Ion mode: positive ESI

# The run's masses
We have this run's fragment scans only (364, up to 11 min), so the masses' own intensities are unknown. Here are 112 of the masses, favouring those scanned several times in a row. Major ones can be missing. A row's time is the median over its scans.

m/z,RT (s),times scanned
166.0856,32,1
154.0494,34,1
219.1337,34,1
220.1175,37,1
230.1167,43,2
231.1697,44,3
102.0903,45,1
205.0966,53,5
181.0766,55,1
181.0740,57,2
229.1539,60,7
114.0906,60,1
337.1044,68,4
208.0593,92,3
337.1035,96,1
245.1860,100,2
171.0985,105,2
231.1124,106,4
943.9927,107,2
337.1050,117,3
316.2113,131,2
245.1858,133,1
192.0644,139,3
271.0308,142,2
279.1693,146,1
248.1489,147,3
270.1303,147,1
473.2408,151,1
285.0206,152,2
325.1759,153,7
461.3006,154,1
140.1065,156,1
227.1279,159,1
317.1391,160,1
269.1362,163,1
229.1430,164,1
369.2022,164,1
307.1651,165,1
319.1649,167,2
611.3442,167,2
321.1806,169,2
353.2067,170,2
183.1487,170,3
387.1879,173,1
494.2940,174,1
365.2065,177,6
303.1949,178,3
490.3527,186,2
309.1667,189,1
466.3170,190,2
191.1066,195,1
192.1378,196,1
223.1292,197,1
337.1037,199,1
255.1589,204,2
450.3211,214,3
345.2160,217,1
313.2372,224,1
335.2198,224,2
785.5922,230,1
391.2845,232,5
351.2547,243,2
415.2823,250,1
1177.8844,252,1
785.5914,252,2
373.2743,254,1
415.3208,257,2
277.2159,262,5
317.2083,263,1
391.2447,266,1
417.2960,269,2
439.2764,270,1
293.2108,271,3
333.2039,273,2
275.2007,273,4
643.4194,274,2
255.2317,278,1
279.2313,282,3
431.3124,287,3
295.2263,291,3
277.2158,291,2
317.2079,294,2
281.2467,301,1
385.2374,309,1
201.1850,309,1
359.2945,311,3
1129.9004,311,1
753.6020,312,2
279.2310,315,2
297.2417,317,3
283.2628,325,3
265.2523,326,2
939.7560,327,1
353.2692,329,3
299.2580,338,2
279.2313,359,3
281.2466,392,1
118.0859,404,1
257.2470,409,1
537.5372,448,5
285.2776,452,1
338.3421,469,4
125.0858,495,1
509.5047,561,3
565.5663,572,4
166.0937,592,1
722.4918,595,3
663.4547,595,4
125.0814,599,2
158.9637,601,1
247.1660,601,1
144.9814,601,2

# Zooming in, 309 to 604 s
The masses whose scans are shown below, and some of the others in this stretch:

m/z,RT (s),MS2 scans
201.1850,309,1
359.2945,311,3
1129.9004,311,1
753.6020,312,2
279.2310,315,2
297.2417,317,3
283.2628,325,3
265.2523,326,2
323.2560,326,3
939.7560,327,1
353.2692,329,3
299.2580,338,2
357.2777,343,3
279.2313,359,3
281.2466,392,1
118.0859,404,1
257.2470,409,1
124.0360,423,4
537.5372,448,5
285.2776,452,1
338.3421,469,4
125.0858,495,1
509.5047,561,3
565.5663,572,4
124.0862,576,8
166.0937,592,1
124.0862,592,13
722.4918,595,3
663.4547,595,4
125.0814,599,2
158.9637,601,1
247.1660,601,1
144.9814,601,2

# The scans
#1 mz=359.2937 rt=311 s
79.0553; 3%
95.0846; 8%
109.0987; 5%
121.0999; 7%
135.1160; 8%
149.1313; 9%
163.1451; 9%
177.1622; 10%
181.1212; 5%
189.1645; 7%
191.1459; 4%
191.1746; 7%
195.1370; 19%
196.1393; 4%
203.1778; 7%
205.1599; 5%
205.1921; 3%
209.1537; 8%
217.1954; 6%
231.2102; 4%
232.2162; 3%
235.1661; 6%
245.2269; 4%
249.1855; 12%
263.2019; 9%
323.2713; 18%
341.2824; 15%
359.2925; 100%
Ion formula C24H39O2+; adduct and structure open. Likely class: Steroids and steroid derivatives.
Assigned peaks:
95.0846 = C7H11+
121.0999 = C9H13+
135.1160 = C10H15+
149.1313 = C11H17+
177.1622 = C13H21+
181.1212 = C11H17O2+
189.1645 = C14H21+
195.1370 = C12H19O2+
203.1778 = C15H23+
209.1537 = C13H21O2+
217.1954 = C16H25+
231.2102 = C17H27+
245.2269 = C18H29+
249.1855 = C16H25O2+
323.2713 = C24H35+ (2 H2O lost)
341.2824 = C24H37O+ (H2O lost)
359.2925 = C24H39O2+ (precursor)

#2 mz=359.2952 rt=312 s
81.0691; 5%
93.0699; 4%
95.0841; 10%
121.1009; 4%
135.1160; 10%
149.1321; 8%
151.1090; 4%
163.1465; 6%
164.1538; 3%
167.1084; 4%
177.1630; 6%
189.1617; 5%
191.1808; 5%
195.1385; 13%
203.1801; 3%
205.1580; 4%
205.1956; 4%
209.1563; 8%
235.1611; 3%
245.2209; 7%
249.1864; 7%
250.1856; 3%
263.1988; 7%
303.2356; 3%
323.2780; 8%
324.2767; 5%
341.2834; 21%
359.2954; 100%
Tentatively Lithocholic acid, CC(CCC(=O)O)C1CCC2C3CCC4CC(O)CCC4(C)C3CCC12C or a related isomer (C24H40O3, [M+H-H2O]+). Likely class: Steroids and steroid derivatives.
Assigned peaks:
81.0691 = C6H9+
93.0699 = C7H9+
121.1009 = C9H13+
135.1160 = C10H15+
149.1321 = C11H17+
177.1630 = C13H21+
195.1385 = C12H19O2+
203.1801 = C15H23+
205.1580 = C14H21O+
205.1956 = C15H25+
263.1988 = C17H27O2+ (C7H12 lost)
341.2834 = C24H37O+ (H2O lost)
359.2954 = C24H39O2+ (precursor)

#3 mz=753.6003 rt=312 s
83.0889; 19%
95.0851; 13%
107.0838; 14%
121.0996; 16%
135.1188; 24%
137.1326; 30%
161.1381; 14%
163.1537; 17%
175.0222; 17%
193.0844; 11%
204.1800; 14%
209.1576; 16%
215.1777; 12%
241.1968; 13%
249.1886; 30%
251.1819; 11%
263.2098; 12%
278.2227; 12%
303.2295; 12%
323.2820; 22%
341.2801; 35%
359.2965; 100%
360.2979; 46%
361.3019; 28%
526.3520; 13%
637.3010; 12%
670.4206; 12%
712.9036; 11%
Elutes with scan 2, and the two masses fit one molecule, C24H40O3, as [M+H-H2O]+ there and [2M+H]+ here. So this ion is probably C48H81O6+.

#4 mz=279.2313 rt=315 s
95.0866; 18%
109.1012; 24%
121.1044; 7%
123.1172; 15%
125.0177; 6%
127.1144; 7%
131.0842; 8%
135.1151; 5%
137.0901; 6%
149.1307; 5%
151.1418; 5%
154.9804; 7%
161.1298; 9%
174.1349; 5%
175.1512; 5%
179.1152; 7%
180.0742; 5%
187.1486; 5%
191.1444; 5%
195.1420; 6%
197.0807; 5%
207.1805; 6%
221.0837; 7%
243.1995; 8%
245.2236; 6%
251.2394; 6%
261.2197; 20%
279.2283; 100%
Losses from the precursor: H2O to 261.2197. Low-mass fragments fit 123.1172 C9H15+, 109.1012 C8H13+.

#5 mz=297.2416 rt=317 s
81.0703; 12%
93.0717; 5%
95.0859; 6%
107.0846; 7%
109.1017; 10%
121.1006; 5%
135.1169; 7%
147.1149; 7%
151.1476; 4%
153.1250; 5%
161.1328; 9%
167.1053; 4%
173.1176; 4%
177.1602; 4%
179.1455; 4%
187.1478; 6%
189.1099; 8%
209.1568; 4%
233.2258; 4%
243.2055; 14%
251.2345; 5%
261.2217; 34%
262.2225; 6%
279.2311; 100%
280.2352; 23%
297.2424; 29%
Ion C18H33O3+, likely [M+H]+ of C18H32O3; structure open. Likely class: Fatty Acyls.
Assigned peaks:
81.0703 = C6H9+
95.0859 = C7H11+
107.0846 = C8H11+
109.1017 = C8H13+
121.1006 = C9H13+
135.1169 = C10H15+
151.1476 = C11H19+
161.1328 = C12H17+
167.1053 = C10H15O2+
173.1176 = C9H17O3+
233.2258 = C17H29+ (CH2O2 + H2O lost)
261.2217 = C18H29O+ (2 H2O lost)
279.2311 = C18H31O2+ (H2O lost)
297.2424 = C18H33O3+ (precursor)

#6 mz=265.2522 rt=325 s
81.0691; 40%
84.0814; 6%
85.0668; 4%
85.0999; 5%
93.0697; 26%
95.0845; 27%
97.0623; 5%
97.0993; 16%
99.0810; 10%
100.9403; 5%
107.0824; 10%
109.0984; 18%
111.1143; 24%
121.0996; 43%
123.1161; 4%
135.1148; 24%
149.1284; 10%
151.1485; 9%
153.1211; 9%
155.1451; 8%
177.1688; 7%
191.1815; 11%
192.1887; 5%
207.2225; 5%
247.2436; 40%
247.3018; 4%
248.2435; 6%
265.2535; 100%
Low-mass fragments fit 151.1485 C11H19+, 123.1161 C9H15+, 99.0810 C6H11O+, 93.0697 C7H9+, 85.0999 C6H13+, 81.0691 C6H9+.

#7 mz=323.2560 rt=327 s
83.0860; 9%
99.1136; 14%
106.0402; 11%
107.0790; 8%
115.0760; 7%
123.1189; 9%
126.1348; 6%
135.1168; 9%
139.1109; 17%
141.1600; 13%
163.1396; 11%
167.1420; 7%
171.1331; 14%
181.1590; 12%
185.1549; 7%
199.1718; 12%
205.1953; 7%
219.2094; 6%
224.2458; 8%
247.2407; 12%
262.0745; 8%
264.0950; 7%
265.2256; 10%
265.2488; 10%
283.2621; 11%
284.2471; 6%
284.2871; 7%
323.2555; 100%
Ion formula probably C20H35O3+. A better scan would help confirm this.

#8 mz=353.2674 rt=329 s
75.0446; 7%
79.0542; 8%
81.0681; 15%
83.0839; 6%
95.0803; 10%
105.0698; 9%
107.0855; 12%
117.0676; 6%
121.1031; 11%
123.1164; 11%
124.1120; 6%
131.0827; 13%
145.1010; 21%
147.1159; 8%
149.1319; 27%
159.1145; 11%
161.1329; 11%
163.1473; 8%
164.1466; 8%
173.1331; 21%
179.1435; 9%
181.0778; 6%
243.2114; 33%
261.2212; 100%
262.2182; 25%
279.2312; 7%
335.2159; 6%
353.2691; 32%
Ion C21H37O4+, likely [M+H]+ of C21H36O4; structure open.
Assigned peaks:
75.0446 = C3H7O2+
79.0542 = C6H7+
105.0698 = C8H9+
107.0855 = C8H11+
123.1164 = C9H15+
145.1010 = C11H13+
147.1159 = C11H15+
149.1319 = C11H17+
161.1329 = C12H17+
163.1473 = C12H19+
173.1331 = C13H17+
179.1435 = C12H19O+
243.2114 = C18H27+
261.2212 = C18H29O+ (C3H8O3 lost)
279.2312 = C18H31O2+ (C3H6O2 lost)
353.2691 = C21H37O4+ (precursor)

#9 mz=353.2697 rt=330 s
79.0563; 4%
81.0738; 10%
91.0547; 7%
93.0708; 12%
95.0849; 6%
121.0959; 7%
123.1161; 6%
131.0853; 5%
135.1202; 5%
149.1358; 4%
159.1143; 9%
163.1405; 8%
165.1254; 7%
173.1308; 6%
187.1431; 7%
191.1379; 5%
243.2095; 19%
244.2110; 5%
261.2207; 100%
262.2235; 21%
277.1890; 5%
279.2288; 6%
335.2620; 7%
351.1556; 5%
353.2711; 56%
Tentative formulas, best first: C21H37O4+ 0.87; C22H33N4+ 0.10. Top candidate: [M+H]+ of C21H36O4. If C21H37O4+: peaks explained: 261.2207 C18H29O+, 243.2095 C18H27+, 173.1308 C13H17+, 131.0853 C10H11+, 123.1161 C9H15+, 95.0849 C7H11+, 91.0547 C7H7+. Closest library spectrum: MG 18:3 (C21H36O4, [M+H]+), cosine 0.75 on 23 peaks; too weak to name it.

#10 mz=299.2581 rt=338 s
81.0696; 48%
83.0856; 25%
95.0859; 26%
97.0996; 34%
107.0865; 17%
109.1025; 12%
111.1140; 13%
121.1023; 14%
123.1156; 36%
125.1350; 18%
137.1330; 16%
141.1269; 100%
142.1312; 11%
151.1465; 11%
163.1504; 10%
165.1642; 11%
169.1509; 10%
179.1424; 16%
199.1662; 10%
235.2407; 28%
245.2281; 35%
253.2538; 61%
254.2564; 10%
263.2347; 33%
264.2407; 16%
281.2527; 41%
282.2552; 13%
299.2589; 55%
Ion formula C18H35O3+; adduct and structure open. A better scan would help confirm this.

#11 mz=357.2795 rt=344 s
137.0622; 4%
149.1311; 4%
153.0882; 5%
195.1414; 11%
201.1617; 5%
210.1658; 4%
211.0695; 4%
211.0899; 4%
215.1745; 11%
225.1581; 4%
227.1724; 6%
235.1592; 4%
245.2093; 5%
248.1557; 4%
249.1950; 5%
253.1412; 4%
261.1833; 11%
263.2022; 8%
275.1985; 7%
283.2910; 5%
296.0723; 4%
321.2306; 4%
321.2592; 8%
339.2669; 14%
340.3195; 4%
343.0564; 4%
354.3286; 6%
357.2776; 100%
Ion formula C24H37O2+; adduct and structure open.

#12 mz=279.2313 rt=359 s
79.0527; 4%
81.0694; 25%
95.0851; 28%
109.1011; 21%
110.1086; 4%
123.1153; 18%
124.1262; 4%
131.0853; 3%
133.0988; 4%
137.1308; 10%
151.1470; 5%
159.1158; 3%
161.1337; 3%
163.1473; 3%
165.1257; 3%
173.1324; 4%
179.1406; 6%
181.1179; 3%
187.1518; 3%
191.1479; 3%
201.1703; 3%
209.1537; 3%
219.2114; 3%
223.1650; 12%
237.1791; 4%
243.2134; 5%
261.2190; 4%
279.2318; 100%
Ion formula C18H31O2+; adduct and structure open. A better scan would help confirm this.
Assigned peaks:
81.0694 = C6H9+
95.0851 = C7H11+
109.1011 = C8H13+
131.0853 = C10H11+
151.1470 = C11H19+
163.1473 = C12H19+
209.1537 = C13H21O2+ (C5H10 lost)
219.2114 = C16H27+ (C2H4O2 lost)
261.2190 = C18H29O+ (H2O lost)
279.2318 = C18H31O2+ (precursor)

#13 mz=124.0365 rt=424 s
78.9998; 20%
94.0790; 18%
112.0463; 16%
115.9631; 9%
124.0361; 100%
Ion formula probably C4H7NNaO2+. A better scan would help confirm this.

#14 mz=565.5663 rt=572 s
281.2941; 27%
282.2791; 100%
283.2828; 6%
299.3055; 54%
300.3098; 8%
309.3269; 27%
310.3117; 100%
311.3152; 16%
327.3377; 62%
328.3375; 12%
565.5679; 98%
Likely N-[2-(hexadecanoylamino)ethyl]octadecanamide, CCCCCCCCCCCCCCCCCC(=O)NCCNC(=O)CCCCCCCCCCCCCCC or a close isomer (C36H72N2O2, [M+H]+).
Assigned peaks:
281.2941 = C18H37N2+
282.2791 = C18H36NO+
299.3055 = C18H39N2O+
309.3269 = C20H41N2+
310.3117 = C20H40NO+
327.3377 = C20H43N2O+
565.5679 = C36H73N2O2+ (precursor)

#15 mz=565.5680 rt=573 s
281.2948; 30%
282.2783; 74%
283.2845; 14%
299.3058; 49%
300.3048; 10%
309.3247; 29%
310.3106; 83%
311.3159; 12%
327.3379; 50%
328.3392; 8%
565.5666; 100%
Likely N-[2-(hexadecanoylamino)ethyl]octadecanamide, CCCCCCCCCCCCCCCCCC(=O)NCCNC(=O)CCCCCCCCCCCCCCC or a close isomer (C36H72N2O2, [M+H]+). Likely class: Fatty Acyls.
Assigned peaks:
281.2948 = C18H37N2+
282.2783 = C18H36NO+
299.3058 = C18H39N2O+
309.3247 = C20H41N2+
310.3106 = C20H40NO+
327.3379 = C20H43N2O+
565.5666 = C36H73N2O2+ (precursor)

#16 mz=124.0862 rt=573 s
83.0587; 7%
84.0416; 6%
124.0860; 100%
Ion formula C6H10N3+; adduct and structure open. A better scan would help confirm this.

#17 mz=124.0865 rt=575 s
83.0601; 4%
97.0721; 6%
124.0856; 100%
Ion formula C6H10N3+; adduct and structure open. A better scan would help confirm this.

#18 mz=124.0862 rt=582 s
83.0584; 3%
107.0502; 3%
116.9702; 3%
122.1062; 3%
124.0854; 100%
Ion formula C6H10N3+; adduct and structure open. A better scan would help confirm this.

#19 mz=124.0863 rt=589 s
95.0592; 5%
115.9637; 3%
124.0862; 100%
Ion C6H10N3+, likely [M+H]+ of C6H9N3; structure open. A better scan would help confirm this.
Ranked candidates for C6H9N3 [M+H]+:
1,2,3,7-tetrahydropyrazolo[1,5-c]pyrimidine, C1=NCN2NCCC2=C1, p=0.11
N-(6-methyl-4,5-dihydropyridazin-3-yl)methanimine, C=NC1=NN=C(C)CC1, p=0.04
2,4-dimethylidene-1H-pyrimidin-6-amine, C=C1C=C(N)NC(=C)N1, p=0.03
other, p=0.82
Assigned peaks:
95.0592 = C5H7N2+ (CH3N lost)
124.0862 = C6H10N3+ (precursor)

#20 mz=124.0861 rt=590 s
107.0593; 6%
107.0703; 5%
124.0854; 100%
Ion C6H10N3+, likely [M+H]+ of C6H9N3; structure open. Likely class: Diazines. A better scan would help confirm this.
Ranked candidates for C6H9N3 [M+H]+:
2-amino-4,6-dimethylpyrimidine, Cc1cc(C)nc(N)n1, p=0.40
2,5-dimethylpyrimidin-4-amine, Cc1ncc(C)c(N)n1, p=0.03
other, p=0.57
Assigned peaks:
107.0593 = C6H7N2+ (NH3 lost)
124.0854 = C6H10N3+ (precursor)

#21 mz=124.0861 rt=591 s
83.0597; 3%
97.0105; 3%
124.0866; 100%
Ion formula C6H10N3+; adduct and structure open. A better scan would help confirm this.

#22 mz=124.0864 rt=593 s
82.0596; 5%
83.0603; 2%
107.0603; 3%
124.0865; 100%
Ion formula C6H10N3+; adduct and structure open.
Assigned peaks:
107.0603 = C6H7N2+ (NH3 lost)
124.0865 = C6H10N3+ (precursor)

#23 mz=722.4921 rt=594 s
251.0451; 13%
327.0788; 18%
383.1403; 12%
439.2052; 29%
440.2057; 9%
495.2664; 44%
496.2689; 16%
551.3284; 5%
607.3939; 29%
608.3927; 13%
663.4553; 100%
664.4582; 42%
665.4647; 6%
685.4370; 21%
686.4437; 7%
Ion formula probably C44H69NO5P+.
Assigned peaks:
251.0451 = C12H12O4P+
439.2052 = C26H32O4P+
495.2664 = C30H40O4P+
551.3284 = C34H48O4P+
663.4553 = C42H64O4P+ (C2H5NO lost)
665.4647 = C42H66O4P+ (C2H3NO lost)

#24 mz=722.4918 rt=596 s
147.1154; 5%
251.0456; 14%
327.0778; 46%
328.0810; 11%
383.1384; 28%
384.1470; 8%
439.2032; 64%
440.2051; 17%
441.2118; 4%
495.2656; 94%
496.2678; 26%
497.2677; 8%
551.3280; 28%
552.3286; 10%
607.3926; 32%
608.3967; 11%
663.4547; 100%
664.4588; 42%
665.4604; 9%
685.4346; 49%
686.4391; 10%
Ion formula probably C44H69NO5P+.
Assigned peaks:
147.1154 = C11H15+
251.0456 = C12H12O4P+
383.1384 = C22H24O4P+
439.2032 = C26H32O4P+
495.2656 = C30H40O4P+
551.3280 = C34H48O4P+
663.4547 = C42H64O4P+ (C2H5NO lost)

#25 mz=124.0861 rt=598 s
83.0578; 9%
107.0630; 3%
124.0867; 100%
Ion formula probably C6H10N3+. A better scan would help confirm this.

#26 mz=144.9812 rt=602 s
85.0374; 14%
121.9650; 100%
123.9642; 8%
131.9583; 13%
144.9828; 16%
Likely inorganic or metal-containing ion.

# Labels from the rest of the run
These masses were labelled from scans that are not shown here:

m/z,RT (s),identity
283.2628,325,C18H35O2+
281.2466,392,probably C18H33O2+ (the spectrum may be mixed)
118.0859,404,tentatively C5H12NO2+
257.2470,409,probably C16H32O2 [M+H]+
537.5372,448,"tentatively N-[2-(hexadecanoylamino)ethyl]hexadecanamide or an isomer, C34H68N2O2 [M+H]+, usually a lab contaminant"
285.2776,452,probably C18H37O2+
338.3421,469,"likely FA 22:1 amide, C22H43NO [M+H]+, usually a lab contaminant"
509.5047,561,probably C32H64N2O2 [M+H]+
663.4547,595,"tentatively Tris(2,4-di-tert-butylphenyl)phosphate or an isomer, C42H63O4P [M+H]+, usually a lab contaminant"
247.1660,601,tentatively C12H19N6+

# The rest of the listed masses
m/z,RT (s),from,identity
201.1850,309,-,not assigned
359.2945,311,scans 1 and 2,"tentatively Lithocholic acid or an isomer, C24H40O3 [M+H-H2O]+"
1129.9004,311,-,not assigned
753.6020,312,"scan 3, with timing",probably [2M+H]+ of the molecule that gives 359.2945 (tentatively Lithocholic acid or an isomer)
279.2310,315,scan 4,not assigned
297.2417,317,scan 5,probably C18H32O3 [M+H]+
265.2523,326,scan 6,not assigned
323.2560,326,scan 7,tentatively C20H35O3+
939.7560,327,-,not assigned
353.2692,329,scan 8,probably C21H36O4 [M+H]+
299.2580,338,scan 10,probably C18H35O3+
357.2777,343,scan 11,probably C24H37O2+
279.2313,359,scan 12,probably C18H31O2+
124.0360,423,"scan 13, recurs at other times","tentatively C4H7NNaO2+ (perhaps background, or a peak's tail)"
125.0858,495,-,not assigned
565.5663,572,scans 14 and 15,"likely N-[2-(hexadecanoylamino)ethyl]octadecanamide or an isomer, C36H72N2O2 [M+H]+, usually a lab contaminant"
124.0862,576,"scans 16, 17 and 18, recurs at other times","probably C6H10N3+ (perhaps background, or a peak's tail)"
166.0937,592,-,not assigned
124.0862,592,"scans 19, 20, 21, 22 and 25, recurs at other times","probably C6H9N3 [M+H]+ (perhaps background, or a peak's tail)"
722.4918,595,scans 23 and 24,tentatively C44H69NO5P+
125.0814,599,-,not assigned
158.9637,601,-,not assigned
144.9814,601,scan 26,probably an inorganic or metal-containing ion

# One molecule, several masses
- At 311 s, 2 masses probably come from one molecule, tentatively Lithocholic acid or an isomer (C24H40O3): 359.2945 [M+H-H2O]+ and 753.6020 [2M+H]+.